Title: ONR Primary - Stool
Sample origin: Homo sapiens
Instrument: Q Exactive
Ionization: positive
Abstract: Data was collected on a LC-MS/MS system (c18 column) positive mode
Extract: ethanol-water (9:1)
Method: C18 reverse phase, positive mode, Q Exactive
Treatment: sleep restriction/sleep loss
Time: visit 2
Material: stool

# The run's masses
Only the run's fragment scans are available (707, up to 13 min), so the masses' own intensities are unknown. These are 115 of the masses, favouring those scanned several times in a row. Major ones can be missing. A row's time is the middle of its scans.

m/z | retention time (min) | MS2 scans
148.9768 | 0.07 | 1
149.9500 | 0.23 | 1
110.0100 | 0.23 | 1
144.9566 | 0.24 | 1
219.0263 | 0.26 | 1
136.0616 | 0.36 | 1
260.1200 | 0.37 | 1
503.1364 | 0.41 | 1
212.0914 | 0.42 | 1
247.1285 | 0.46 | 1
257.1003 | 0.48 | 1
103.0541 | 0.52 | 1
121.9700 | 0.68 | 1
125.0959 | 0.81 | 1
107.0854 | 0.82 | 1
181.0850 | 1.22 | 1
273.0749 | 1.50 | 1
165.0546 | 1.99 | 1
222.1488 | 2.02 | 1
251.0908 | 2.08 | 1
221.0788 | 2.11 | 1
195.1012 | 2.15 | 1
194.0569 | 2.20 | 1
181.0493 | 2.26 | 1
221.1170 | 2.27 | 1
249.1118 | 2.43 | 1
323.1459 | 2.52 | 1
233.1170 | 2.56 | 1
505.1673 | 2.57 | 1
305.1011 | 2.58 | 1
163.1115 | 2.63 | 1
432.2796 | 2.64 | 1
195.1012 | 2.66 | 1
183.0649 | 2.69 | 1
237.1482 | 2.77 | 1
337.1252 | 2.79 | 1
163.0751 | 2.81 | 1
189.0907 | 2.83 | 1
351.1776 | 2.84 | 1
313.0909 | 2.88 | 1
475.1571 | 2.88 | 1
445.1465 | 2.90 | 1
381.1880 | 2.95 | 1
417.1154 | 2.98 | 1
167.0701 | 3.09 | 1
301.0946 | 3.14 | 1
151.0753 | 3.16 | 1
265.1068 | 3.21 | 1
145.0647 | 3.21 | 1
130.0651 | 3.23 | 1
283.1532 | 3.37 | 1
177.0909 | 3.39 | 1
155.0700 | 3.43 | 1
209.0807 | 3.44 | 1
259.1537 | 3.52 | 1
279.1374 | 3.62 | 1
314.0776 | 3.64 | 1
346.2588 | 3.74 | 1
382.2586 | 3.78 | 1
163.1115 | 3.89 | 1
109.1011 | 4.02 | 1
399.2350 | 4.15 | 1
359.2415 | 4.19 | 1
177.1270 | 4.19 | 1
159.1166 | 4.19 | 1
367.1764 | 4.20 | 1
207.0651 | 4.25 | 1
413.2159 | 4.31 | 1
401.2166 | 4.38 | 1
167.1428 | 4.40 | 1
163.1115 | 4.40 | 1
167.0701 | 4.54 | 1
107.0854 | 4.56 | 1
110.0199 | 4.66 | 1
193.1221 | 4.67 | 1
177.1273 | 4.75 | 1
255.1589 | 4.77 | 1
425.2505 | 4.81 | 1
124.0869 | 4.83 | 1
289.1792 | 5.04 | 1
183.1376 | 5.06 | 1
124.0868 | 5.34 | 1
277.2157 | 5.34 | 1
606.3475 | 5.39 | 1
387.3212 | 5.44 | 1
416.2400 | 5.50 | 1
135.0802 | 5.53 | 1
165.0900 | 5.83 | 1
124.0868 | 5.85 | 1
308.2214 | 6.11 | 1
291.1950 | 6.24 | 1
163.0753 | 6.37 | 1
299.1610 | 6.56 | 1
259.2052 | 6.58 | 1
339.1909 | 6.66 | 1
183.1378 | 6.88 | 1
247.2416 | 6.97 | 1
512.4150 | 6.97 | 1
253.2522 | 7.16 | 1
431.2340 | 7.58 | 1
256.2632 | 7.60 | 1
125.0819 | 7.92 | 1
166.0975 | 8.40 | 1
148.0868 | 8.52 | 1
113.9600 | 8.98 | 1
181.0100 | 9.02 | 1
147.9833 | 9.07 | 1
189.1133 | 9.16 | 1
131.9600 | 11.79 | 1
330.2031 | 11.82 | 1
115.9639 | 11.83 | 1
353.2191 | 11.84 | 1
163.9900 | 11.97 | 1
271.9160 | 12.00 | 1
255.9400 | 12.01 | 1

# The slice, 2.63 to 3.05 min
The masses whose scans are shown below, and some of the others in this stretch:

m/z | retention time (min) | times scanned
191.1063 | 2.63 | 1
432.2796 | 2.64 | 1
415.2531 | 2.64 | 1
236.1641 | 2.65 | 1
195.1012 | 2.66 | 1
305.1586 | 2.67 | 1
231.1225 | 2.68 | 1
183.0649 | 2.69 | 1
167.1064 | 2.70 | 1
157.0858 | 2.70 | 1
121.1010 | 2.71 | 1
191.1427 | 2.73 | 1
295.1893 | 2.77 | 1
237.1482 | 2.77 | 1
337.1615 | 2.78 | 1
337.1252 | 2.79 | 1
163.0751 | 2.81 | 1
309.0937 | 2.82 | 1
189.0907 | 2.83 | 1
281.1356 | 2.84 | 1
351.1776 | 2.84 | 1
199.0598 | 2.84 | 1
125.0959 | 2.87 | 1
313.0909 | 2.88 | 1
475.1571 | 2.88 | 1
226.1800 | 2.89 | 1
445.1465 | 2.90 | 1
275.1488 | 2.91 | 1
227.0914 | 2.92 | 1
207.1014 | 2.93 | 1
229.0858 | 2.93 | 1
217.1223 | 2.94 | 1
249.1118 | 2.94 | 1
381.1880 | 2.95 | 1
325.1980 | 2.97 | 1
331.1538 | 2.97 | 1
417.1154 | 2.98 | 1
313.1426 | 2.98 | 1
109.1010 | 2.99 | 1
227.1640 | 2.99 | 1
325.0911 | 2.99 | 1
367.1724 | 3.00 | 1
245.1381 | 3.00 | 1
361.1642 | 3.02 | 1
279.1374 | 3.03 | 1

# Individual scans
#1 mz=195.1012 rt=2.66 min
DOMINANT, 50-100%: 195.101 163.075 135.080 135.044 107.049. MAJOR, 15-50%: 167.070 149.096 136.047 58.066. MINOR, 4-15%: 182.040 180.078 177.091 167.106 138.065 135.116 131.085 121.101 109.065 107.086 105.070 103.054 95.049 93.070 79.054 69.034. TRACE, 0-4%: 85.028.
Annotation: Ion formula C11H15O3+; adduct and structure open.
Annotated peaks:
  69.034 = C4H5O+
  79.054 = C6H7+
  93.070 = C7H9+
  95.049 = C6H7O+
  103.054 = C8H7+ (C3H8O3 lost)
  105.070 = C8H9+ (C3H6O3 lost)
  107.049 = C7H7O+ (C4H8O2 lost)
  107.086 = C8H11+ (C3H4O3 lost)
  109.065 = C7H9O+ (C4H6O2 lost)
  121.101 = C9H13+ (C2H2O3 lost)
  131.085 = C10H11+ (CH2O2 + H2O lost)
  135.044 = C8H7O2+ (C3H8O lost)
  135.080 = C9H11O+ (C2H4O2 lost)
  149.096 = C10H13O+ (CH2O2 lost)
  163.075 = C10H11O2+ (CH4O lost)
  167.070 = C9H11O3+ (C2H4 lost)
  167.106 = C10H15O2+ (CO lost)
  177.091 = C11H13O2+ (H2O lost)
  195.101 = C11H15O3+ precursor

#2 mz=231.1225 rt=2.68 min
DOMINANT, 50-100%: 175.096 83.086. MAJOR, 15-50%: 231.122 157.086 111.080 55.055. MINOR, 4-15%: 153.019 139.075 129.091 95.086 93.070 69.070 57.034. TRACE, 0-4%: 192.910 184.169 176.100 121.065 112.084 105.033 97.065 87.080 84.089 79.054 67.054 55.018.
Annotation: Ion formula C11H19O5+; adduct and structure open.
Annotated peaks:
  55.055 = C4H7+
  57.034 = C3H5O+
  69.070 = C5H9+
  83.086 = C6H11+
  93.070 = C7H9+
  95.086 = C7H11+
  111.080 = C7H11O+
  129.091 = C7H13O2+
  139.075 = C8H11O2+ (C3H8O3 lost)
  157.086 = C8H13O3+ (C3H6O2 lost)
  175.096 = C8H15O4+ (C3H4O lost)
  231.122 = C11H19O5+ precursor
Ranked candidates for C11H18O5 [M+H]+:
  8-(oxiran-2-ylmethoxy)-8-oxooctanoic acid, O=C(O)CCCCCCC(=O)OCC1CO1: 0.24
  O=C1CCCCCCC(=O)OC(CO)CO1 (in silico): 0.03
  something else: 0.73

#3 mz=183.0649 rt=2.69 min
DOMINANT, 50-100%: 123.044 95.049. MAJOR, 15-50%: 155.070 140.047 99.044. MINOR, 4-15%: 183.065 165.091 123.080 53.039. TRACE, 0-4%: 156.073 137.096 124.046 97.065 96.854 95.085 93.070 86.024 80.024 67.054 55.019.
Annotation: Ion C9H11O4+, likely [M+H]+ of C9H10O4; structure open.
Annotated peaks:
  53.039 = C4H5+
  95.049 = C6H7O+ (C3H4O3 lost)
  99.044 = C5H7O2+ (C4H4O2 lost)
  123.044 = C7H7O2+ (C2H4O2 lost)
  140.047 = C7H8O3+•
  155.070 = C8H11O3+ (CO lost)
  183.065 = C9H11O4+ precursor
Ranked candidates for C9H10O4 [M+H]+:
  Syringaldehyde, COc1cc(C=O)cc(OC)c1O: 0.28
  5-hydroxy-2,4-dimethoxybenzaldehyde, COc1cc(OC)c(C=O)cc1O: 0.03
  4-hydroxy-2,5-dimethoxybenzaldehyde, COc1cc(C=O)c(OC)cc1O: 0.03
  something else: 0.66

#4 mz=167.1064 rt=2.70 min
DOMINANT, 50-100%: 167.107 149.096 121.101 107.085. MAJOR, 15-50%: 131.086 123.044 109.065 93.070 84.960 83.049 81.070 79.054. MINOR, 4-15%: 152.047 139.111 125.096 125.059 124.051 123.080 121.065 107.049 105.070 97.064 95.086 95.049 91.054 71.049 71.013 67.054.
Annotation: Ion formula C10H15O2+; adduct and structure open.
Annotated peaks:
  67.054 = C5H7+
  71.013 = C3H3O2+ (C7H12 lost)
  71.049 = C4H7O+ (C6H8O lost)
  79.054 = C6H7+ (C4H8O2 lost)
  81.070 = C6H9+ (C4H6O2 lost)
  83.049 = C5H7O+ (C5H8O lost)
  91.054 = C7H7+ (C3H8O2 lost)
  93.070 = C7H9+ (C3H6O2 lost)
  95.049 = C6H7O+ (C4H8O lost)
  95.086 = C7H11+ (C3H4O2 lost)
  97.064 = C6H9O+ (C4H6O lost)
  105.070 = C8H9+ (C2H6O2 lost)
  107.049 = C7H7O+ (C3H8O lost)
  107.085 = C8H11+ (C2H4O2 lost)
  109.065 = C7H9O+ (C3H6O lost)
  121.065 = C8H9O+ (C2H6O lost)
  121.101 = C9H13+ (CH2O2 lost)
  123.044 = C7H7O2+ (C3H8 lost)
  123.080 = C8H11O+ (C2H4O lost)
  125.059 = C7H9O2+ (C3H6 lost)
  125.096 = C8H13O+ (C2H2O lost)
  131.086 = C10H11+ (2 H2O lost)
  139.111 = C9H15O+ (CO lost)
  149.096 = C10H13O+ (H2O lost)
  167.107 = C10H15O2+ precursor

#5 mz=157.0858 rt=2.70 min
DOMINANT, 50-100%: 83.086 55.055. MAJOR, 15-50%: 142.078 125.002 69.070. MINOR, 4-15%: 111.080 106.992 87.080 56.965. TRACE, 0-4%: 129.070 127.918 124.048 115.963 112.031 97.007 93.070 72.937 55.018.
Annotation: Ion formula C8H13O3+; adduct and structure open. Possibly formed in the source.
Annotated peaks:
  55.055 = C4H7+
  69.070 = C5H9+ (C3H4O3 lost)
  83.086 = C6H11+ (C2H2O3 lost)
  87.080 = C5H11O+ (C3H2O2 lost)
  111.080 = C7H11O+ (CH2O2 lost)

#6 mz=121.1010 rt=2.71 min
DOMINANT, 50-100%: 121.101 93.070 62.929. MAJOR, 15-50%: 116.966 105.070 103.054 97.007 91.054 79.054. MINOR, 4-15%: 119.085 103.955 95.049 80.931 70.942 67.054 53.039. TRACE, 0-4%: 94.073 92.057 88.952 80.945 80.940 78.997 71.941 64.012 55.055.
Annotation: Ion formula C9H13+; adduct and structure open.
Annotated peaks:
  53.039 = C4H5+ (C5H8 lost)
  67.054 = C5H7+ (C4H6 lost)
  79.054 = C6H7+ (C3H6 lost)
  91.054 = C7H7+ (C2H6 lost)
  93.070 = C7H9+ (C2H4 lost)
  105.070 = C8H9+ (CH4 lost)
  121.101 = C9H13+ precursor

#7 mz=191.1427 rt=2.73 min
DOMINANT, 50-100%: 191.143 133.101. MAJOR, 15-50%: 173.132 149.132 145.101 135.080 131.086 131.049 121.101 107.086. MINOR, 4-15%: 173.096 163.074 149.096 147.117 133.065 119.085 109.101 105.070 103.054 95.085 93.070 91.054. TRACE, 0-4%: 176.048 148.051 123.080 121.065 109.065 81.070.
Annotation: Ion formula C13H19O+; adduct and structure open.
Annotated peaks:
  81.070 = C6H9+
  91.054 = C7H7+
  93.070 = C7H9+ (C6H10O lost)
  95.085 = C7H11+ (C6H8O lost)
  103.054 = C8H7+ (C5H12O lost)
  105.070 = C8H9+ (C5H10O lost)
  107.086 = C8H11+ (C5H8O lost)
  109.065 = C7H9O+ (C6H10 lost)
  109.101 = C8H13+ (C5H6O lost)
  119.085 = C9H11+ (C4H8O lost)
  121.065 = C8H9O+ (C5H10 lost)
  121.101 = C9H13+ (C4H6O lost)
  123.080 = C8H11O+ (C5H8 lost)
  131.086 = C10H11+ (C3H8O lost)
  133.065 = C9H9O+ (C4H10 lost)
  133.101 = C10H13+ (C3H6O lost)
  135.080 = C9H11O+ (C4H8 lost)
  145.101 = C11H13+ (C2H6O lost)
  147.117 = C11H15+ (C2H4O lost)
  149.096 = C10H13O+ (C3H6 lost)
  149.132 = C11H17+ (C2H2O lost)
  173.132 = C13H17+ (H2O lost)
  191.143 = C13H19O+ precursor

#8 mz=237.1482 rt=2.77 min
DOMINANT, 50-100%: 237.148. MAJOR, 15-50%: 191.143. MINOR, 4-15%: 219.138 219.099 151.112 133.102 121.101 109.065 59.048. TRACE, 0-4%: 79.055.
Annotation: Ion C14H21O3+, likely [M+H]+ of C14H20O3; structure open.
Annotated peaks:
  59.048 = C3H7O+
  79.055 = C6H7+
  109.065 = C7H9O+
  121.101 = C9H13+
  133.102 = C10H13+
  151.112 = C10H15O+ (C4H6O2 lost)
  191.143 = C13H19O+ (CH2O2 lost)
  219.138 = C14H19O2+ (H2O lost)
  237.148 = C14H21O3+ precursor
Ranked candidates for C14H20O3 [M+H]+:
  (3-hydroxy-1-adamantyl) 2-methylprop-2-enoate, C=C(C)C(=O)OC12CC3CC(CC(O)(C3)C1)C2: 0.48
  (2-hydroxy-2-adamantyl) 2-methylprop-2-enoate, C=C(C)C(=O)OC1(O)C2CC3CC(C2)CC1C3: 0.07
  (1-hydroxy-2-adamantyl) 2-methylprop-2-enoate, C=C(C)C(=O)OC1C2CC3CC(C2)CC1(O)C3: 0.06
  something else: 0.39

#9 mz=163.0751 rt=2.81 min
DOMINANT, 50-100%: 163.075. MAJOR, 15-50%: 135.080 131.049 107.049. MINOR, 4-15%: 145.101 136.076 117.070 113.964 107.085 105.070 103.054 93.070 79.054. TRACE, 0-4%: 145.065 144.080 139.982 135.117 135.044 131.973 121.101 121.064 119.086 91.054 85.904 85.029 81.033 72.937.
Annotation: Ion formula C10H11O2+; adduct and structure open.
Annotated peaks:
  79.054 = C6H7+ (C4H4O2 lost)
  81.033 = C5H5O+ (C5H6O lost)
  85.029 = C4H5O2+ (C6H6 lost)
  91.054 = C7H7+ (C3H4O2 lost)
  93.070 = C7H9+ (C3H2O2 lost)
  103.054 = C8H7+ (C2H4O2 lost)
  105.070 = C8H9+ (C2H2O2 lost)
  107.049 = C7H7O+ (C3H4O lost)
  107.085 = C8H11+ (C2O2 lost)
  117.070 = C9H9+ (CH2O2 lost)
  119.086 = C9H11+ (CO2 lost)
  121.064 = C8H9O+ (C2H2O lost)
  131.049 = C9H7O+ (CH4O lost)
  135.044 = C8H7O2+ (C2H4 lost)
  135.080 = C9H11O+ (CO lost)
  145.065 = C10H9O+ (H2O lost)
  163.075 = C10H11O2+ precursor

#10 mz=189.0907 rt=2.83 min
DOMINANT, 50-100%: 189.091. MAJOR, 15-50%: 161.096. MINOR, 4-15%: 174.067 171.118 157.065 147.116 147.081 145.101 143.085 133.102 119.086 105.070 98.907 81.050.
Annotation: Ion formula C12H13O2+; adduct and structure open.
Annotated peaks:
  105.070 = C8H9+ (C4H4O2 lost)
  119.086 = C9H11+ (C3H2O2 lost)
  133.102 = C10H13+ (C2O2 lost)
  143.085 = C11H11+ (CH2O2 lost)
  145.101 = C11H13+ (CO2 lost)
  147.081 = C10H11O+ (C2H2O lost)
  157.065 = C11H9O+ (CH4O lost)
  161.096 = C11H13O+ (CO lost)
  174.067 = C11H10O2+•
  189.091 = C12H13O2+ precursor

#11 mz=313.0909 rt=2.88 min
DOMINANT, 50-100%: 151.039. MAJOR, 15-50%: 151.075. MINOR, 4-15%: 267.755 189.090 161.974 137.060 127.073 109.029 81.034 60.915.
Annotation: Best ion formula, uncertain: C14H17O8+.
Annotated peaks:
  81.034 = C5H5O+
  109.029 = C6H5O2+
  137.060 = C8H9O2+
  151.039 = C8H7O3+
  151.075 = C9H11O2+
  189.090 = C12H13O2+

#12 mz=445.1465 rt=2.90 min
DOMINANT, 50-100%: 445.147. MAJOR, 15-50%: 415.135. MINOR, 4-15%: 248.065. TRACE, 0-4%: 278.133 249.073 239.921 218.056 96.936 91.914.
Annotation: Ion C21H26NaO9+, likely [M+Na]+ of C21H26O9; structure open.
Annotated peaks:
  248.065 = C11H13NaO5+•
  249.073 = C11H14NaO5+
  415.135 = C20H24NaO8+ (CH2O lost)
  445.147 = C21H26NaO9+ precursor
Ranked candidates for C21H26O9 [M+Na]+:
  COc1cc(C(O)C(CO)Oc2c(OC)cc(C(=O)CCO)cc2OC)ccc1O: 0.51
  something else: 0.49

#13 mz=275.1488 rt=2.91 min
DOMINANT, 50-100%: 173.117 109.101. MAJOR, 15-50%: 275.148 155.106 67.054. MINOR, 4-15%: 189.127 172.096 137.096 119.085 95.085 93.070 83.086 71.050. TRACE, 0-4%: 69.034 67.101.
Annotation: Best ion formula, uncertain: C13H23O6+.
Annotated peaks:
  67.054 = C5H7+
  71.050 = C4H7O+
  83.086 = C6H11+
  93.070 = C7H9+
  95.085 = C7H11+
  109.101 = C8H13+
  119.085 = C9H11+
  137.096 = C9H13O+
  155.106 = C9H15O2+
  173.117 = C9H17O3+
  275.148 = C13H23O6+ precursor

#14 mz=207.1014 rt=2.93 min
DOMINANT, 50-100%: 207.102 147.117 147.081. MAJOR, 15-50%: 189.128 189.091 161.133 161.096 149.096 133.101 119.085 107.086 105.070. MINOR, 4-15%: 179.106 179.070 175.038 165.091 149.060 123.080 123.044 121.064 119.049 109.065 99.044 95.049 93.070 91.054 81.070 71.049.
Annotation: Ion formula C12H15O3+; adduct and structure open.
Annotated peaks:
  71.049 = C4H7O+
  81.070 = C6H9+
  91.054 = C7H7+
  93.070 = C7H9+
  95.049 = C6H7O+
  99.044 = C5H7O2+
  105.070 = C8H9+
  107.086 = C8H11+
  109.065 = C7H9O+ (C5H6O2 lost)
  119.049 = C8H7O+ (C4H8O2 lost)
  119.085 = C9H11+ (C3H4O3 lost)
  121.064 = C8H9O+ (C4H6O2 lost)
  123.044 = C7H7O2+ (C5H8O lost)
  123.080 = C8H11O+ (C4H4O2 lost)
  133.101 = C10H13+ (C2H2O3 lost)
  147.081 = C10H11O+ (C2H4O2 lost)
  149.060 = C9H9O2+ (C3H6O lost)
  149.096 = C10H13O+ (C2H2O2 lost)
  161.096 = C11H13O+ (CH2O2 lost)
  165.091 = C10H13O2+ (C2H2O lost)
  179.070 = C10H11O3+ (C2H4 lost)
  179.106 = C11H15O2+ (CO lost)
  189.091 = C12H13O2+ (H2O lost)
  207.102 = C12H15O3+ precursor

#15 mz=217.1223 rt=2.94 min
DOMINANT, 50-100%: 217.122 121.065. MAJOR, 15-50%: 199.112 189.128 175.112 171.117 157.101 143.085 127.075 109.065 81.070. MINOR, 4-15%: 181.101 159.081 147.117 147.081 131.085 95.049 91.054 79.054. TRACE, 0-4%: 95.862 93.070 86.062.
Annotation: Ion formula C14H17O2+; adduct and structure open.
Annotated peaks:
  79.054 = C6H7+
  81.070 = C6H9+
  91.054 = C7H7+
  93.070 = C7H9+
  95.049 = C6H7O+
  109.065 = C7H9O+
  121.065 = C8H9O+ (C6H8O lost)
  127.075 = C7H11O2+ (C7H6 lost)
  131.085 = C10H11+ (C4H6O2 lost)
  143.085 = C11H11+ (C3H6O2 lost)
  147.081 = C10H11O+ (C4H6O lost)
  147.117 = C11H15+ (C3H2O2 lost)
  157.101 = C12H13+ (C2H4O2 lost)
  159.081 = C11H11O+ (C3H6O lost)
  171.117 = C13H15+ (CH2O2 lost)
  175.112 = C12H15O+ (C2H2O lost)
  181.101 = C14H13+ (2 H2O lost)
  189.128 = C13H17O+ (CO lost)
  199.112 = C14H15O+ (H2O lost)
  217.122 = C14H17O2+ precursor

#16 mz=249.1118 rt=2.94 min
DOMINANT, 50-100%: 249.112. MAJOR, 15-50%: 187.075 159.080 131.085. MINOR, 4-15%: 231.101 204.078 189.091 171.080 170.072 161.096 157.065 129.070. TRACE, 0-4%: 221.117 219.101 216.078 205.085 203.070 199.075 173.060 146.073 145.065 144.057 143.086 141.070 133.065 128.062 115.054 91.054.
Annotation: Ion formula C14H17O4+; adduct and structure open.
Annotated peaks:
  91.054 = C7H7+
  115.054 = C9H7+
  128.062 = C10H8+•
  129.070 = C10H9+
  131.085 = C10H11+
  133.065 = C9H9O+
  141.070 = C11H9+
  143.086 = C11H11+
  144.057 = C10H8O+•
  145.065 = C10H9O+
  157.065 = C11H9O+ (C3H8O3 lost)
  159.080 = C11H11O+ (C3H6O3 lost)
  161.096 = C11H13O+ (C3H4O3 lost)
  170.072 = C12H10O+•
  171.080 = C12H11O+ (C2H6O3 lost)
  173.060 = C11H9O2+ (C3H8O2 lost)
  187.075 = C12H11O2+ (C2H6O2 lost)
  189.091 = C12H13O2+ (C2H4O2 lost)
  199.075 = C13H11O2+
  203.070 = C12H11O3+ (C2H6O lost)
  204.078 = C12H12O3+•
  205.085 = C12H13O3+ (C2H4O lost)
  216.078 = C13H12O3+•
  219.101 = C13H15O3+ (CH2O lost)
  221.117 = C13H17O3+ (CO lost)
  231.101 = C14H15O3+ (H2O lost)
  249.112 = C14H17O4+ precursor

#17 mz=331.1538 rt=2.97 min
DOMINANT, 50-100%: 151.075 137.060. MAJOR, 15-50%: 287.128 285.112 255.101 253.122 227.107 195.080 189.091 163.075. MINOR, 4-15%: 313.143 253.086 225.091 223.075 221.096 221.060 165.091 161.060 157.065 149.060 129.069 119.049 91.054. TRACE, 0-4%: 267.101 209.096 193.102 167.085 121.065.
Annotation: Ion formula C19H23O5+; adduct and structure open.
Annotated peaks:
  91.054 = C7H7+
  119.049 = C8H7O+
  129.069 = C10H9+
  137.060 = C8H9O2+
  149.060 = C9H9O2+
  151.075 = C9H11O2+
  157.065 = C11H9O+
  161.060 = C10H9O2+
  163.075 = C10H11O2+
  165.091 = C10H13O2+
  189.091 = C12H13O2+
  195.080 = C14H11O+
  221.096 = C16H13O+
  225.091 = C15H13O2+
  227.107 = C15H15O2+
  253.086 = C16H13O3+
  253.122 = C17H17O2+ (C2H6O3 lost)
  255.101 = C16H15O3+ (C3H8O2 lost)
  285.112 = C17H17O4+ (C2H6O lost)
  287.128 = C17H19O4+ (C2H4O lost)
  313.143 = C19H21O4+ (H2O lost)

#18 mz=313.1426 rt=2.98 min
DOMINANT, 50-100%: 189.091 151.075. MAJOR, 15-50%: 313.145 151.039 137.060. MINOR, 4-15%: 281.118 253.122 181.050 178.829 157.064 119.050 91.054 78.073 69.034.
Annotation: Ion formula C19H21O4+; adduct and structure open.
Annotated peaks:
  69.034 = C4H5O+
  91.054 = C7H7+
  119.050 = C8H7O+
  137.060 = C8H9O2+
  151.039 = C8H7O3+
  151.075 = C9H11O2+
  157.064 = C11H9O+
  181.050 = C9H9O4+
  189.091 = C12H13O2+
  253.122 = C17H17O2+ (C2H4O2 lost)
  281.118 = C18H17O3+ (CH4O lost)
  313.145 = C19H21O4+ precursor

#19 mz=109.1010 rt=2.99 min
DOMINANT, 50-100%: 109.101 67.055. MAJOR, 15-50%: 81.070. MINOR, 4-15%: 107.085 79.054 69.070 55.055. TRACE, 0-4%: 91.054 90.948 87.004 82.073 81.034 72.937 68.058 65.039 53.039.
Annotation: Ion formula C8H13+; adduct and structure open.
Annotated peaks:
  55.055 = C4H7+ (C4H6 lost)
  67.055 = C5H7+ (C3H6 lost)
  69.070 = C5H9+ (C3H4 lost)
  79.054 = C6H7+ (C2H6 lost)
  81.070 = C6H9+ (C2H4 lost)
  109.101 = C8H13+ precursor

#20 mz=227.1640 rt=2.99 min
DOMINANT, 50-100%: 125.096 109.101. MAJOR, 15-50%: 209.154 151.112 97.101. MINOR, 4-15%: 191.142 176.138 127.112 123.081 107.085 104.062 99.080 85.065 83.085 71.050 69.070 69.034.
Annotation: Ion formula C13H23O3+; adduct and structure open.
Annotated peaks:
  69.034 = C4H5O+
  69.070 = C5H9+
  71.050 = C4H7O+
  83.085 = C6H11+
  85.065 = C5H9O+
  97.101 = C7H13+
  99.080 = C6H11O+
  107.085 = C8H11+
  109.101 = C8H13+
  123.081 = C8H11O+
  125.096 = C8H13O+
  127.112 = C8H15O+
  151.112 = C10H15O+ (C3H8O2 lost)
  191.142 = C13H19O+ (2 H2O lost)
  209.154 = C13H21O2+ (H2O lost)

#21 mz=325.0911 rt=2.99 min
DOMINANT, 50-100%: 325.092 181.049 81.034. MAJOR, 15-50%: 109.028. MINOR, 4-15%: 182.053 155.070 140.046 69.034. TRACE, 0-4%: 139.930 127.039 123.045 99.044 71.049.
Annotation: Ion formula C15H17O8+; adduct and structure open.
Annotated peaks:
  69.034 = C4H5O+
  81.034 = C5H5O+
  109.028 = C6H5O2+
  155.070 = C8H11O3+
  181.049 = C9H9O4+
  325.092 = C15H17O8+ precursor
Ranked candidates for C15H20O10 [M+H-2H2O]+:
  COc1cc(C(=O)OCC2OC(O)C(O)C(O)C2O)cc(OC)c1O: 0.28
  something else: 0.72

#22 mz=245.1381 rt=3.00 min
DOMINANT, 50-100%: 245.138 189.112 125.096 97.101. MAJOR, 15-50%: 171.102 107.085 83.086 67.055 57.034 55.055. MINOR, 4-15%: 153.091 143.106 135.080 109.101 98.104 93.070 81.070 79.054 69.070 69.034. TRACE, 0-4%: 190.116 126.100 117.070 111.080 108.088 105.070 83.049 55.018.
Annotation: Level 3: related to the [M+H]+ ion of Diethyl 2-methyl-3-oxosuccinate, CCOC(=O)C(=O)C(C)C(=O)OCC, with +C3H6 (+42.0470 Da). Ion C12H21O5+, neutral C12H20O5. The scaffold is a hypothesis.
Annotated peaks:
  55.055 = C4H7+
  57.034 = C3H5O+
  67.055 = C5H7+
  69.034 = C4H5O+
  69.070 = C5H9+
  79.054 = C6H7+
  81.070 = C6H9+
  83.086 = C6H11+
  93.070 = C7H9+
  97.101 = C7H13+
  107.085 = C8H11+
  109.101 = C8H13+
  111.080 = C7H11O+
  125.096 = C8H13O+
  135.080 = C9H11O+
  153.091 = C9H13O2+ (C3H8O3 lost)
  171.102 = C9H15O3+ (C3H6O2 lost)
  189.112 = C9H17O4+ (C3H4O lost)
  245.138 = C12H21O5+ precursor

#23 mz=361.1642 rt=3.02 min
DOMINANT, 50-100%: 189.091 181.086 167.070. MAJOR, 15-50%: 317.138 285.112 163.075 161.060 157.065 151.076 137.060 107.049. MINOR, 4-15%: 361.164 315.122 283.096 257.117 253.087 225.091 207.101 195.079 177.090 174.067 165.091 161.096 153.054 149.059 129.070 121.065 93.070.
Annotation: Ion formula C20H25O6+; adduct and structure open.
Annotated peaks:
  93.070 = C7H9+
  107.049 = C7H7O+
  121.065 = C8H9O+
  129.070 = C10H9+
  137.060 = C8H9O2+
  149.059 = C9H9O2+
  151.076 = C9H11O2+
  153.054 = C8H9O3+
  157.065 = C11H9O+
  161.060 = C10H9O2+
  161.096 = C11H13O+
  163.075 = C10H11O2+
  165.091 = C10H13O2+
  167.070 = C9H11O3+
  177.090 = C11H13O2+
  181.086 = C10H13O3+
  189.091 = C12H13O2+
  207.101 = C12H15O3+
  225.091 = C15H13O2+
  257.117 = C16H17O3+
  283.096 = C17H15O4+
  285.112 = C17H17O4+ (C3H8O2 lost)
  315.122 = C18H19O5+ (C2H6O lost)
  317.138 = C18H21O5+ (C2H4O lost)
  361.164 = C20H25O6+ precursor

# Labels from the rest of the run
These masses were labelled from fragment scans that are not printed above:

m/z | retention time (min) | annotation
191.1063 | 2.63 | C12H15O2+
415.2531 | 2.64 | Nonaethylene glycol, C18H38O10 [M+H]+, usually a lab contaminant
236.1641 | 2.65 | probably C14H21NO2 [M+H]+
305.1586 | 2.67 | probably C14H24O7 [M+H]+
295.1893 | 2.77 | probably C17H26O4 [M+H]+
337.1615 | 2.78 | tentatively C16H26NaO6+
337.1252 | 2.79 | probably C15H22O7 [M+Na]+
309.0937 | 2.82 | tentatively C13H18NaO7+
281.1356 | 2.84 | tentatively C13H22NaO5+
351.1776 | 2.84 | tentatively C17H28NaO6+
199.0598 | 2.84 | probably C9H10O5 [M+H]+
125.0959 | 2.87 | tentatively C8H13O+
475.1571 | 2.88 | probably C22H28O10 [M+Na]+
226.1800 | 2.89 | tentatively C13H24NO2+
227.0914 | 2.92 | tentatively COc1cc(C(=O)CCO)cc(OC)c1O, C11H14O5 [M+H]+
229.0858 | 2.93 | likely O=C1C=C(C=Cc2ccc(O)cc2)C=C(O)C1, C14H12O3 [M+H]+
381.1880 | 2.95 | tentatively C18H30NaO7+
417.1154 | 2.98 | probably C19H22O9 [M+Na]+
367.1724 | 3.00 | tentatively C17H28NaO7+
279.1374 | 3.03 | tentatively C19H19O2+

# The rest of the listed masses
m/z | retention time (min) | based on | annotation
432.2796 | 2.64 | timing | probably [M+NH4]+ of the molecule that gives 415.2531 (Nonaethylene glycol), usually a lab contaminant
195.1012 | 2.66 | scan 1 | C11H15O3+
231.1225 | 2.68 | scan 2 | C11H19O5+
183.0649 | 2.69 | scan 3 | probably C9H10O4 [M+H]+
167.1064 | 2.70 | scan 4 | C10H15O2+
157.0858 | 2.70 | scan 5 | C8H13O3+
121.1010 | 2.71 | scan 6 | C9H13+
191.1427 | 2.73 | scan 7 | C13H19O+
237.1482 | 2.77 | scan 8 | probably C14H20O3 [M+H]+
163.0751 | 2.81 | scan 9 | C10H11O2+
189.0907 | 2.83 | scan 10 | C12H13O2+
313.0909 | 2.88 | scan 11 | tentatively C14H17O8+
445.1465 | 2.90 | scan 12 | probably C21H26O9 [M+Na]+
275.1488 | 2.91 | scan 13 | tentatively C13H23O6+
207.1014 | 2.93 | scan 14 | C12H15O3+
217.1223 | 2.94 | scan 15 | C14H17O2+
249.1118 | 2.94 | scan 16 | C14H17O4+
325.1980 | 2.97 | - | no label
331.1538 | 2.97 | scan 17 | C19H23O5+
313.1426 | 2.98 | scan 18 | C19H21O4+
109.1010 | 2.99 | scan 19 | C8H13+
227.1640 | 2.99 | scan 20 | C13H23O3+
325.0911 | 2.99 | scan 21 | C15H17O8+
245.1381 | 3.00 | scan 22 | probably C12H20O5 [M+H]+
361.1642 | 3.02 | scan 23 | C20H25O6+

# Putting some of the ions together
- At 2.64 min, 2 masses probably come from one molecule, Nonaethylene glycol (C18H38O10), usually a lab contaminant: 415.2531 [M+H]+ and 432.2796 [M+NH4]+.